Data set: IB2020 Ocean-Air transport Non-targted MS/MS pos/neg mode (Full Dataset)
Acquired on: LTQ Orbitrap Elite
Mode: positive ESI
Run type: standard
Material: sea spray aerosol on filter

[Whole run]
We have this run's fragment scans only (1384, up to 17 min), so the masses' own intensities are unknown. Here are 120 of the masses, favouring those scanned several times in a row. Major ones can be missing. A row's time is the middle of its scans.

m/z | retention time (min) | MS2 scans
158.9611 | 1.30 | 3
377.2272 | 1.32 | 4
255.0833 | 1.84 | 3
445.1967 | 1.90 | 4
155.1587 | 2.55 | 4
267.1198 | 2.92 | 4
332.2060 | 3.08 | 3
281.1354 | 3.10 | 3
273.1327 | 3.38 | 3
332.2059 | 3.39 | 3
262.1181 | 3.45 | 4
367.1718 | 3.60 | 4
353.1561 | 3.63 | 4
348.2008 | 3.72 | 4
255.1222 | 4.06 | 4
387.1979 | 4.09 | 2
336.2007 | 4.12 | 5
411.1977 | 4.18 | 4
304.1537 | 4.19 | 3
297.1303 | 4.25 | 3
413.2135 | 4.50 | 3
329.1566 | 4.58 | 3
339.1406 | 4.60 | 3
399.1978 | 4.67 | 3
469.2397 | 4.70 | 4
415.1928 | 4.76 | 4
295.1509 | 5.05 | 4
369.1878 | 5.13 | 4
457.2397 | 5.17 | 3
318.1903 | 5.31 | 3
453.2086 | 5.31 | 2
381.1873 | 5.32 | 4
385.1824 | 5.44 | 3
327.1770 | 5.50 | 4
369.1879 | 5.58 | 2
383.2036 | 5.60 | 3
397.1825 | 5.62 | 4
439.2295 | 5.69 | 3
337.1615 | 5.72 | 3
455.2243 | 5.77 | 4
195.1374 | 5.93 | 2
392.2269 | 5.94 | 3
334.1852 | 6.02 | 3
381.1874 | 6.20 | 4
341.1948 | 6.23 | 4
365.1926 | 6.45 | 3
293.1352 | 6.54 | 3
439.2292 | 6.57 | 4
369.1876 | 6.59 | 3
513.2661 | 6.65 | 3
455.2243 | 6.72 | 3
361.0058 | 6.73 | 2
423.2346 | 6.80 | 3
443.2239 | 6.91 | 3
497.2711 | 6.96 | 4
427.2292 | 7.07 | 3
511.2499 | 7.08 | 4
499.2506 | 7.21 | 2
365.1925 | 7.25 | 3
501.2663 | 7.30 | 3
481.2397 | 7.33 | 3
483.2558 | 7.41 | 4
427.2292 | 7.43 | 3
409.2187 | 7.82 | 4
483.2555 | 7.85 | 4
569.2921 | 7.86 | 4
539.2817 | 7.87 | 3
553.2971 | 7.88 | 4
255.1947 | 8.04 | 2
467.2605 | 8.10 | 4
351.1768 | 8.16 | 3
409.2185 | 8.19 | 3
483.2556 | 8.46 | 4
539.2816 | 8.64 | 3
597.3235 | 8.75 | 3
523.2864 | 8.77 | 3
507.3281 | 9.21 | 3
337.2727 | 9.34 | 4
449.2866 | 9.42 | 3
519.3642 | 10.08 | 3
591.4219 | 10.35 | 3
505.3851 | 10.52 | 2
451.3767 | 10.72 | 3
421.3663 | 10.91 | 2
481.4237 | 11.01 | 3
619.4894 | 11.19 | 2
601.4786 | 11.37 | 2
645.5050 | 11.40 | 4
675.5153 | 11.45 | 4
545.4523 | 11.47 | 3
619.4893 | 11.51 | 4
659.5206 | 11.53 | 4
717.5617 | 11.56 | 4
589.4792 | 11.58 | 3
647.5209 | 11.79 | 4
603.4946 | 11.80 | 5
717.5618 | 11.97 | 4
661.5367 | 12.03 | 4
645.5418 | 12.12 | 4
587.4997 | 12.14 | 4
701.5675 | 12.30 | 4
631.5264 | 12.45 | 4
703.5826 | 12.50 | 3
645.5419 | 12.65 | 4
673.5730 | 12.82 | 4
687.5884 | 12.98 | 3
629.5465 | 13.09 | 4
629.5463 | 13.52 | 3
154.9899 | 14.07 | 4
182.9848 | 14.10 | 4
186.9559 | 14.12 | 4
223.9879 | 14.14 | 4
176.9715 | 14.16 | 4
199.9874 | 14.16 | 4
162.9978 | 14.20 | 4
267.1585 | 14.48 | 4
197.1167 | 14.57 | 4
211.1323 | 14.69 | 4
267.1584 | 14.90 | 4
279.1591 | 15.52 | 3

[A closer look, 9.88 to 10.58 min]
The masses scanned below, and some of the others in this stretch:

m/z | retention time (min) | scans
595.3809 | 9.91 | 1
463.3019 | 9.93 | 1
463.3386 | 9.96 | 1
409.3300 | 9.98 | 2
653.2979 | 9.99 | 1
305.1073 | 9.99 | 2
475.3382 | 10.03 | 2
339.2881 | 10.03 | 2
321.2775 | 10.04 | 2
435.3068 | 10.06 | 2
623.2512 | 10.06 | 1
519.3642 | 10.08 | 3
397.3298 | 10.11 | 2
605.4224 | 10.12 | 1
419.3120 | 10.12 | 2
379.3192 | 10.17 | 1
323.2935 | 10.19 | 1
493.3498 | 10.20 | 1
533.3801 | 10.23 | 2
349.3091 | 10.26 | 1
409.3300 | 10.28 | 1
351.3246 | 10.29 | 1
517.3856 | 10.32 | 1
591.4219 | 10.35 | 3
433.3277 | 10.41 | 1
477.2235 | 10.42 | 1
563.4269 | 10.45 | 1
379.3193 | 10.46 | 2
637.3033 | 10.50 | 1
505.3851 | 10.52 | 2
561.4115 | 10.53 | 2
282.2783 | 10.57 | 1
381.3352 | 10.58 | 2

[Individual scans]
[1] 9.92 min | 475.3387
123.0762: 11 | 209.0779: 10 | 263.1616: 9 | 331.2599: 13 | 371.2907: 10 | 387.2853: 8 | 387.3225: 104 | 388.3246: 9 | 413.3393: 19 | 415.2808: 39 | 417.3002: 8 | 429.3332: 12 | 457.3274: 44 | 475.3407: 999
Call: Ion C27H48NaO5+, likely [M+Na]+ of C27H48O5; structure open.
Peak assignments:
- 475.3407 = C27H48NaO5+ (precursor)
- 457.3274 = C27H46NaO4+ (H2O lost)
- 429.3332 = C26H46NaO3+ (CH2O2 lost)
- 415.2808 = C24H40NaO4+ (C3H8O lost)
- 413.3393 = C26H46NaO2+ (CH2O3 lost)
- 209.0779 = C9H14NaO4+

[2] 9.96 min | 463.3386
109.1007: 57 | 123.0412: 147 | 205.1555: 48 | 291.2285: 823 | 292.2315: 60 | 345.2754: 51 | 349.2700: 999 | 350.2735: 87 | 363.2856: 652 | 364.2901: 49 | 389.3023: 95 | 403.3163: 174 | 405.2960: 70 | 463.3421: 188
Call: Ranked ion formulas (unconfirmed): C23H47N2O7+, score 0.18; C26H48NaO5+, score 0.09. Neutral losses: C2H4O2 to 403.3163. By mass alone: 109.1007 C8H13+.

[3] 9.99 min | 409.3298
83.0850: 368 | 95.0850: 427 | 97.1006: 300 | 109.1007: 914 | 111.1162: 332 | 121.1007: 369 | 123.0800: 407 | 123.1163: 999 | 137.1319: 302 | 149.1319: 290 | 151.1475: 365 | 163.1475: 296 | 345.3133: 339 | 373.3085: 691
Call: Ion C25H45O4+, likely [M+H]+ of C25H44O4; structure open.
Peak assignments:
- 373.3085 = C25H41O2+ (2 H2O lost)
- 345.3133 = C24H41O+ (CH2O2 + H2O lost)
- 163.1475 = C12H19+
- 151.1475 = C11H19+
- 149.1319 = C11H17+
- 137.1319 = C10H17+
- 123.1163 = C9H15+
- 121.1007 = C9H13+
- 111.1162 = C8H15+
- 109.1007 = C8H13+
- 97.1006 = C7H13+
- 95.0850 = C7H11+
- 83.0850 = C6H11+

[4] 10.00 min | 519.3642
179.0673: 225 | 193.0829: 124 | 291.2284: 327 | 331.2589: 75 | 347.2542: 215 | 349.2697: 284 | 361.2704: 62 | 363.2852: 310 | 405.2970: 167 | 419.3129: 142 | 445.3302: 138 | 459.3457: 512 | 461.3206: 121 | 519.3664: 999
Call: Ion C29H52NaO6+, likely [M+Na]+ of C29H52O6; structure open.
Peak assignments:
- 519.3664 = C29H52NaO6+ (precursor)
- 461.3206 = C26H46NaO5+ (C3H6O lost)
- 363.2852 = C21H40NaO3+ (C8H12O3 lost)
- 349.2697 = C20H38NaO3+ (C9H14O3 lost)
- 347.2542 = C20H36NaO3+ (C9H16O3 lost)
- 331.2589 = C20H36NaO2+ (C9H16O4 lost)
- 291.2284 = C17H32NaO2+
- 193.0829 = C9H14NaO3+
- 179.0673 = C8H12NaO3+

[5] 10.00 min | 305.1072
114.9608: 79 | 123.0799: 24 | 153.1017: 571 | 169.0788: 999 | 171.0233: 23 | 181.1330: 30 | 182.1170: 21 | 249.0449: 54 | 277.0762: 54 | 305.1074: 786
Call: [M+H]+ of C12H21N2O3PS: diazinon, CCOP(=S)(OCC)Oc1cc(C)nc(C(C)C)n1. Class: Carboxylic acids and derivatives.
Possible structures for C12H21N2O3PS [M+H]+ (probability):
- diazinon, CCOP(=S)(OCC)Oc1cc(C)nc(C(C)C)n1 0.93
- other 0.07
Peak assignments:
- 305.1074 = C12H22N2O3PS+ (precursor)
- 277.0762 = C10H18N2O3PS+ (C2H4 lost)
- 249.0449 = C8H14N2O3PS+ (C4H8 lost)
- 169.0788 = C8H13N2S+ (C4H9O3P lost)
- 114.9608 = H4O3PS+ (C12H18N2 lost)

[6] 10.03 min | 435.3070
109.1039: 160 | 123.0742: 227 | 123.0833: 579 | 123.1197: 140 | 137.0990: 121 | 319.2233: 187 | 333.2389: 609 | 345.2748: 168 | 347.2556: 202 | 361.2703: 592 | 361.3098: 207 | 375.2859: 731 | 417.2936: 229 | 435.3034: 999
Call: Ion C24H44NaO5+, likely [M+Na]+ of C24H44O5; structure open.
Peak assignments:
- 435.3034 = C24H44NaO5+ (precursor)
- 417.2936 = C24H42NaO4+ (H2O lost)
- 375.2859 = C22H40NaO3+ (C2H4O2 lost)
- 361.3098 = C24H41O2+
- 345.2748 = C21H38NaO2+ (C3H6O3 lost)
- 319.2233 = C18H32NaO3+ (C6H12O2 lost)

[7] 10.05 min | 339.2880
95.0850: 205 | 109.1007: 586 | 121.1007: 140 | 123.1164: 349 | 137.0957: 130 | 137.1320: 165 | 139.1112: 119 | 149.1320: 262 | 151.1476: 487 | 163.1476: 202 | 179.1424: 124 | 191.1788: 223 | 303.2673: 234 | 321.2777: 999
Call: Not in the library, but it fragments like FA 18:2 offset by +58.0419 = +C3H6O. 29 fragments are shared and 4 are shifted. Ion C21H39O3+, neutral C21H38O3. The scaffold is a hypothesis.
Peak assignments:
- 321.2777 = C21H37O2+ (H2O lost)
- 303.2673 = C21H35O+ (2 H2O lost)
- 179.1424 = C12H19O+ (C9H20O2 lost)
- 163.1476 = C12H19+ (C9H20O3 lost)
- 151.1476 = C11H19+ (C10H20O3 lost)
- 149.1320 = C11H17+ (C10H22O3 lost)
- 139.1112 = C9H15O+
- 137.1320 = C10H17+
- 137.0957 = C9H13O+
- 123.1164 = C9H15+
- 121.1007 = C9H13+
- 109.1007 = C8H13+
- 95.0850 = C7H11+

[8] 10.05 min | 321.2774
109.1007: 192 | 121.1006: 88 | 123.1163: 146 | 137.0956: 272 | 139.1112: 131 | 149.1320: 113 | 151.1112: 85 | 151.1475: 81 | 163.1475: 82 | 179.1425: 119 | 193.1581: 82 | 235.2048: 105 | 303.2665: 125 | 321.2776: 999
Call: The ion is C21H37O2+.
Peak assignments:
- 321.2776 = C21H37O2+ (precursor)
- 303.2665 = C21H35O+ (H2O lost)
- 235.2048 = C16H27O+ (C5H10O lost)
- 193.1581 = C13H21O+ (C8H16O lost)
- 179.1425 = C12H19O+ (C9H18O lost)
- 163.1475 = C12H19+ (C9H18O2 lost)
- 151.1475 = C11H19+ (C10H18O2 lost)
- 151.1112 = C10H15O+ (C11H22O lost)
- 149.1320 = C11H17+ (C10H20O2 lost)
- 139.1112 = C9H15O+ (C12H22O lost)
- 137.0956 = C9H13O+ (C12H24O lost)
- 123.1163 = C9H15+ (C12H22O2 lost)
- 121.1006 = C9H13+
- 109.1007 = C8H13+

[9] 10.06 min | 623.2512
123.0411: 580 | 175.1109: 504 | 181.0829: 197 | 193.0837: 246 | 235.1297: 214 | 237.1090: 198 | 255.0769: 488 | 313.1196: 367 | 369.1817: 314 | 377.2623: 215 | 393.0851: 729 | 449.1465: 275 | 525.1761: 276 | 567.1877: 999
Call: Ranked ion formulas (unconfirmed): C25H44NaO16+, score 0.18. Neutral losses: C4H8 to 567.1877.

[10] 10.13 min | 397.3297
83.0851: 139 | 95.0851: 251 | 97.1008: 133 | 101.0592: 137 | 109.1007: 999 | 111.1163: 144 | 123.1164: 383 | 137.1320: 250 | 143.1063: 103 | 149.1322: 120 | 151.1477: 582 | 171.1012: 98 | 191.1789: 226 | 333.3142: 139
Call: Ion C24H45O4+, likely [M+H]+ of C24H44O4; structure open.
Peak assignments:
- 333.3142 = C23H41O+ (CH2O2 + H2O lost)
- 191.1789 = C14H23+
- 171.1012 = C9H15O3+
- 151.1477 = C11H19+
- 149.1322 = C11H17+
- 143.1063 = C8H15O2+
- 137.1320 = C10H17+
- 123.1164 = C9H15+
- 111.1163 = C8H15+
- 109.1007 = C8H13+
- 101.0592 = C5H9O2+
- 97.1008 = C7H13+
- 95.0851 = C7H11+
- 83.0851 = C6H11+

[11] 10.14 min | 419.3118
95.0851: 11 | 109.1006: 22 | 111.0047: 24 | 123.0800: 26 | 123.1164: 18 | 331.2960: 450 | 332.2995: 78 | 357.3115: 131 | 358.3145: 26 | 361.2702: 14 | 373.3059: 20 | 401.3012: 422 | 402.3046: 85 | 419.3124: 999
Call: Elutes with scan 10, and the two masses fit one molecule, C24H44O4, as [M+H]+ there and [M+Na]+ here. The ion is then C24H44NaO4+.
Peak assignments:
- 419.3124 = C24H44NaO4+ (precursor)
- 401.3012 = C24H42NaO3+ (H2O lost)
- 373.3059 = C23H42NaO2+ (CH2O2 lost)
- 357.3115 = C23H42NaO+ (CH2O3 lost)
- 123.1164 = C9H15+
- 111.0047 = C3H4NaO3+
- 109.1006 = C8H13+

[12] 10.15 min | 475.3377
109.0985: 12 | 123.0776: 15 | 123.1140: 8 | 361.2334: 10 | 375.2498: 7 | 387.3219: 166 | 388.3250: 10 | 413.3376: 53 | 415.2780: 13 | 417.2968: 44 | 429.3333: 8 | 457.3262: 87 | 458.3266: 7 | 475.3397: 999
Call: Ion C27H48NaO5+, likely [M+Na]+ of C27H48O5; structure open.
Peak assignments:
- 475.3397 = C27H48NaO5+ (precursor)
- 457.3262 = C27H46NaO4+ (H2O lost)
- 429.3333 = C26H46NaO3+ (CH2O2 lost)
- 415.2780 = C24H40NaO4+ (C3H8O lost)
- 413.3376 = C26H46NaO2+ (CH2O3 lost)
- 375.2498 = C21H36NaO4+ (C6H12O lost)
- 361.2334 = C20H34NaO4+ (C7H14O lost)

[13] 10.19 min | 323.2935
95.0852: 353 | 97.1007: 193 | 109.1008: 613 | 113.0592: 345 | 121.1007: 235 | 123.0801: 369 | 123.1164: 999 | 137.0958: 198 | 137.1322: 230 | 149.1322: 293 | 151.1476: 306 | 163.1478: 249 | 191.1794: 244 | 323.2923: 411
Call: The ion is C21H39O2+.
Peak assignments:
- 323.2923 = C21H39O2+ (precursor)
- 191.1794 = C14H23+ (C7H16O2 lost)
- 163.1478 = C12H19+ (C9H20O2 lost)
- 151.1476 = C11H19+ (C10H20O2 lost)
- 149.1322 = C11H17+ (C10H22O2 lost)
- 137.1322 = C10H17+ (C11H22O2 lost)
- 137.0958 = C9H13O+ (C12H26O lost)
- 123.1164 = C9H15+
- 121.1007 = C9H13+
- 113.0592 = C6H9O2+
- 109.1008 = C8H13+
- 97.1007 = C7H13+
- 95.0852 = C7H11+

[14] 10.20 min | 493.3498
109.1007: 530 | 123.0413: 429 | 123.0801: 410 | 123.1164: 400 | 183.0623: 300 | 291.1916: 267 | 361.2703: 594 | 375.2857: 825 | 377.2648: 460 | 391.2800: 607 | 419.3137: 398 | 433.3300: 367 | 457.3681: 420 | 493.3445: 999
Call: Best ion formula, uncertain: C27H50NaO6+. Another ion of the same compound would help confirm this.
Peak assignments:
- 493.3445 = C27H50NaO6+ (precursor)
- 377.2648 = C21H38NaO4+ (C6H12O2 lost)
- 361.2703 = C21H38NaO3+ (C6H12O3 lost)
- 291.1916 = C16H28NaO3+
- 183.0623 = C7H12NaO4+
- 123.1164 = C9H15+
- 109.1007 = C8H13+

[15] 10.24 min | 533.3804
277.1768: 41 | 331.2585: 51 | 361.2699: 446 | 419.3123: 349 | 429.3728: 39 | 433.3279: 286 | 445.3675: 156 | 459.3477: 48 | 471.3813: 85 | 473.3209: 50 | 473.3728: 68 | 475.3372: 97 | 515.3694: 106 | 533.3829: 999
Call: Ion C30H54NaO6+, likely [M+Na]+ of C30H54O6; structure open.
Peak assignments:
- 533.3829 = C30H54NaO6+ (precursor)
- 515.3694 = C30H52NaO5+ (H2O lost)
- 473.3209 = C27H46NaO5+ (C3H8O lost)
- 471.3813 = C29H52NaO3+ (CH2O3 lost)
- 459.3477 = C29H47O4+
- 445.3675 = C29H49O3+
- 429.3728 = C29H49O2+
- 331.2585 = C20H36NaO2+

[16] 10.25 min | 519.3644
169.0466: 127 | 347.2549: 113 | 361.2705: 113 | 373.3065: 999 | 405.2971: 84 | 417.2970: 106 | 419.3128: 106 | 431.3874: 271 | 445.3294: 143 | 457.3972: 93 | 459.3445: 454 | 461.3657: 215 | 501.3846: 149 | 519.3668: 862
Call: Best ion formula, uncertain: C29H52NaO6+.
Peak assignments:
- 519.3668 = C29H52NaO6+ (precursor)
- 373.3065 = C23H42NaO2+ (C6H10O4 lost)
- 169.0466 = C6H10NaO4+

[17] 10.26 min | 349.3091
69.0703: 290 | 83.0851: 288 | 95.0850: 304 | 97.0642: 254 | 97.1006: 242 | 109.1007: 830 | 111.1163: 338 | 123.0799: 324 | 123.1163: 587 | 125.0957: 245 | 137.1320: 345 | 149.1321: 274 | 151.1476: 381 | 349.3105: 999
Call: The ion is C23H41O2+.
Peak assignments:
- 349.3105 = C23H41O2+ (precursor)
- 151.1476 = C11H19+ (C12H22O2 lost)
- 149.1321 = C11H17+
- 137.1320 = C10H17+
- 125.0957 = C8H13O+
- 123.1163 = C9H15+
- 111.1163 = C8H15+
- 109.1007 = C8H13+
- 97.1006 = C7H13+
- 97.0642 = C6H9O+
- 95.0850 = C7H11+
- 83.0851 = C6H11+
- 69.0703 = C5H9+

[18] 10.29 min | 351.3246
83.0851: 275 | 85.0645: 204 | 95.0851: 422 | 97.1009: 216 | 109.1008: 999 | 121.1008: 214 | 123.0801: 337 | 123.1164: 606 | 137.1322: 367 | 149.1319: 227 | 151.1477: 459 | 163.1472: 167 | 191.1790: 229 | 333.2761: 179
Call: Ion C23H43O2+, likely [M+H]+ of C23H42O2; structure open.
Peak assignments:
- 191.1790 = C14H23+ (C9H20O2 lost)
- 163.1472 = C12H19+ (C11H24O2 lost)
- 151.1477 = C11H19+
- 149.1319 = C11H17+
- 137.1322 = C10H17+
- 123.1164 = C9H15+
- 121.1008 = C9H13+
- 109.1008 = C8H13+
- 97.1009 = C7H13+
- 95.0851 = C7H11+
- 85.0645 = C5H9O+
- 83.0851 = C6H11+

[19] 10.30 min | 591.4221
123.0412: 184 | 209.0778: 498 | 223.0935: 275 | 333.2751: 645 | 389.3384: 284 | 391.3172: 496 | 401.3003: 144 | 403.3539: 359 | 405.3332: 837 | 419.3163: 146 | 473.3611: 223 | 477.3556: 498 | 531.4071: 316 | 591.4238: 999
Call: Best ion formula, uncertain: C33H60NaO7+. A better scan would help confirm this.
Peak assignments:
- 591.4238 = C33H60NaO7+ (precursor)
- 419.3163 = C26H43O4+
- 401.3003 = C24H42NaO3+ (C9H18O4 lost)
- 333.2751 = C20H38NaO2+
- 223.0935 = C10H16NaO4+
- 209.0778 = C9H14NaO4+

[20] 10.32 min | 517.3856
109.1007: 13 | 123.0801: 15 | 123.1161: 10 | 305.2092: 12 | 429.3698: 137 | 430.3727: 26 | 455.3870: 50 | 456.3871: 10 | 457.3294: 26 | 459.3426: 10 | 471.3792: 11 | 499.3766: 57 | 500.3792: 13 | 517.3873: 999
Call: Ranked ion formulas (unconfirmed): C30H54NaO5+, score 0.18. Neutral losses: H2O to 499.3766. By mass alone: 123.1161 C9H15+, 109.1007 C8H13+.

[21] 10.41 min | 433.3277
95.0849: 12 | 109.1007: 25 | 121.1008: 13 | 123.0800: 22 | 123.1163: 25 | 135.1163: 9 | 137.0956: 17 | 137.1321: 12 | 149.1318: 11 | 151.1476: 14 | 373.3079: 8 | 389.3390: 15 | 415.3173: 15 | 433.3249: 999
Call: Ranked ion formulas (unconfirmed): C27H45O4+, score 0.66; C22H45N2O6+, score 0.18; C25H46NaO4+, score 0.11. Assuming C27H45O4+: assigned ions: 415.3173 C27H43O3+, 389.3390 C26H45O2+, 373.3079 C25H41O2+, 151.1476 C11H19+, 149.1318 C11H17+, 137.1321 C10H17+, 137.0956 C9H13O+, 135.1163 C10H15+, 123.1163 C9H15+, 121.1008 C9H13+, 109.1007 C8H13+, 95.0849 C7H11+. Neutral losses: H2O to 415.3173, CO2 to 389.3390, C2H4O2 to 373.3079.

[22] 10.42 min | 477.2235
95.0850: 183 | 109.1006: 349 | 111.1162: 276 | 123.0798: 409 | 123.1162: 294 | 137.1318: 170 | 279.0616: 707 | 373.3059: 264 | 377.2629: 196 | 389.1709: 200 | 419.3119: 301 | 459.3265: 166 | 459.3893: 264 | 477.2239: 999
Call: Best ion formula, uncertain: C27H34NaO6+.
Possible structures for C27H34O6 [M+Na]+ (probability):
- CC(C)C(=O)OCC(C)(C)C(OC(=O)c1ccccc1C(=O)OCc1ccccc1)C(C)C 0.26
- other 0.74
Peak assignments:
- 477.2239 = C27H34NaO6+ (precursor)
- 279.0616 = C15H12NaO4+ (C12H22O2 lost)
- 137.1318 = C10H17+
- 123.1162 = C9H15+
- 111.1162 = C8H15+
- 109.1006 = C8H13+
- 95.0850 = C7H11+

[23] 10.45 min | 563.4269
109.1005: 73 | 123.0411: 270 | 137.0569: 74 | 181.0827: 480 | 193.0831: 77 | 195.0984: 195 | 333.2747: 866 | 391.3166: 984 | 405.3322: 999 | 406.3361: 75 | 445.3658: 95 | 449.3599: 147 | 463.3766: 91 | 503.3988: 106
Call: By mass alone: 109.1005 C8H13+.

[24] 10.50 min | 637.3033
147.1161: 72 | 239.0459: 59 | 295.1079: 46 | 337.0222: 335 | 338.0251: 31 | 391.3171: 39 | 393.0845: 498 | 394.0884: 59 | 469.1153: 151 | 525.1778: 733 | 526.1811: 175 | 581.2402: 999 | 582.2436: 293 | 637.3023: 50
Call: Best ion formula, uncertain: C33H51O8P2+.
Possible structures for C33H50O8P2 [M+H]+ (probability):
- CC(C)(C)c1ccc(OP2(=O)OCC3(CO2)COP(=O)(Oc2ccc(C(C)(C)C)cc2C(C)(C)C)OC3)c(C(C)(C)C)c1 0.47
- other 0.53
Peak assignments:
- 637.3023 = C33H51O8P2+ (precursor)
- 581.2402 = C29H43O8P2+ (C4H8 lost)
- 525.1778 = C25H35O8P2+ (C8H16 lost)
- 469.1153 = C21H27O8P2+ (C12H24 lost)
- 393.0845 = C15H23O8P2+
- 337.0222 = C11H15O8P2+
- 239.0459 = C11H12O4P+
- 147.1161 = C11H15+

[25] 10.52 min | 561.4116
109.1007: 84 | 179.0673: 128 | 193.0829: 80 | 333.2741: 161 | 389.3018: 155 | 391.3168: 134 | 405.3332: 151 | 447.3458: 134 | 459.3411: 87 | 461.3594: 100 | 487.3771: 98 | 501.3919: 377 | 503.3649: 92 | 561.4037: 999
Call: Neutral losses: C2H4O2 to 501.3919. By mass alone: 109.1007 C8H13+.

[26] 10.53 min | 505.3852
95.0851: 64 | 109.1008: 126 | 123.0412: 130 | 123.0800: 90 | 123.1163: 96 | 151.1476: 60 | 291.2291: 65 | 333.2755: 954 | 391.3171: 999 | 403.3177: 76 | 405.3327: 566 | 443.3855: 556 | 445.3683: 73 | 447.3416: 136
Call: Ranked ion formulas (unconfirmed): C31H53O5+, score 0.80. If right, neutral C31H52O5, [M+H]+. Assuming C31H53O5+: fragment formulas: 445.3683 C29H49O3+, 443.3855 C30H51O2+, 405.3327 C26H45O3+, 403.3177 C26H43O3+, 391.3171 C25H43O3+, 333.2755 C22H37O2+, 291.2291 C19H31O2+, 151.1476 C11H19+, 123.1163 C9H15+, 109.1008 C8H13+, 95.0851 C7H11+.

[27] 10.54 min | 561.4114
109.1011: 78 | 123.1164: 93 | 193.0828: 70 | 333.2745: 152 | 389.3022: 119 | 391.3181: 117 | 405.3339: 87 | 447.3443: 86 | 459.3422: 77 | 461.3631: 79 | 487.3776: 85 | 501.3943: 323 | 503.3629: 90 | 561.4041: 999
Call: By mass alone: 123.1164 C9H15+, 109.1011 C8H13+.

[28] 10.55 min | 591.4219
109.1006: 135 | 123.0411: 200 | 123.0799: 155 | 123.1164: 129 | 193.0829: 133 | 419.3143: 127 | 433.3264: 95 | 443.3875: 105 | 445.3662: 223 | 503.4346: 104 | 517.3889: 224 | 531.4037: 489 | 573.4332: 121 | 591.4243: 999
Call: Ion C33H60NaO7+, likely [M+Na]+ of C33H60O7; structure open. A better scan would help confirm this.
Peak assignments:
- 591.4243 = C33H60NaO7+ (precursor)
- 517.3889 = C32H53O5+
- 433.3264 = C25H46NaO4+ (C8H14O3 lost)
- 193.0829 = C9H14NaO3+
- 123.1164 = C9H15+
- 109.1006 = C8H13+

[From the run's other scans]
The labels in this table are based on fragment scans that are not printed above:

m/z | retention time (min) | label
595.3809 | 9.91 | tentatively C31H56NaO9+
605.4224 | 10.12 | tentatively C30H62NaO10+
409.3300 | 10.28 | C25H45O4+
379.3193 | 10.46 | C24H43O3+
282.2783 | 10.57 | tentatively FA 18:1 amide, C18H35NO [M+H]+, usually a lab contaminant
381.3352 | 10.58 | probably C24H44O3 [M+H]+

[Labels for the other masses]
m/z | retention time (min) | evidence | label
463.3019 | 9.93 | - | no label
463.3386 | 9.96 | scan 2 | no label
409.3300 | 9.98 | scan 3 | probably C25H44O4 [M+H]+
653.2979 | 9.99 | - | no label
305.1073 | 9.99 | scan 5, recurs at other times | diazinon, C12H21N2O3PS [M+H]+ (perhaps background, or a peak's tail)
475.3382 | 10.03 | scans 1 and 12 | probably C27H48O5 [M+Na]+
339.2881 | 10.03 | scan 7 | C21H39O3+
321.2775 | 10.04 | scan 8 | C21H37O2+
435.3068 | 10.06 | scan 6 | probably C24H44O5 [M+Na]+
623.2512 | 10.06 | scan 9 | no label
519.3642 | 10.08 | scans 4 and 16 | probably C29H52O6 [M+Na]+
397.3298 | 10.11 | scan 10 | probably C24H44O4 [M+H]+
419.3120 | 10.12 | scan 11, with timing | probably [M+Na]+ of the molecule that gives 397.3298 (C24H44O4)
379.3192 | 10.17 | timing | probably [M+H-H2O]+ of the molecule that gives 397.3298 (C24H44O4)
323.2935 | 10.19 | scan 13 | C21H39O2+
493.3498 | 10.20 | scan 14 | tentatively C27H50NaO6+
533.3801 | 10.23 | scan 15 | probably C30H54O6 [M+Na]+
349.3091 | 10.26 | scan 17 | C23H41O2+
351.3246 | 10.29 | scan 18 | probably C23H42O2 [M+H]+
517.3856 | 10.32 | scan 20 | no label
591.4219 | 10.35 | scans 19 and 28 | probably C33H60O7 [M+Na]+
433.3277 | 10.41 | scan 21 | no label
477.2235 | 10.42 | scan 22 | tentatively C27H34NaO6+
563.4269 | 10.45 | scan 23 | no label
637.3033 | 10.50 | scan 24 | tentatively C33H51O8P2+
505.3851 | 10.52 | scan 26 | no label
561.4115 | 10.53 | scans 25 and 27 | no label

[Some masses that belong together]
- At 10.11 min, 3 masses probably come from one molecule, C24H44O4: 397.3298 [M+H]+, 419.3120 [M+Na]+ and 379.3192 [M+H-H2O]+.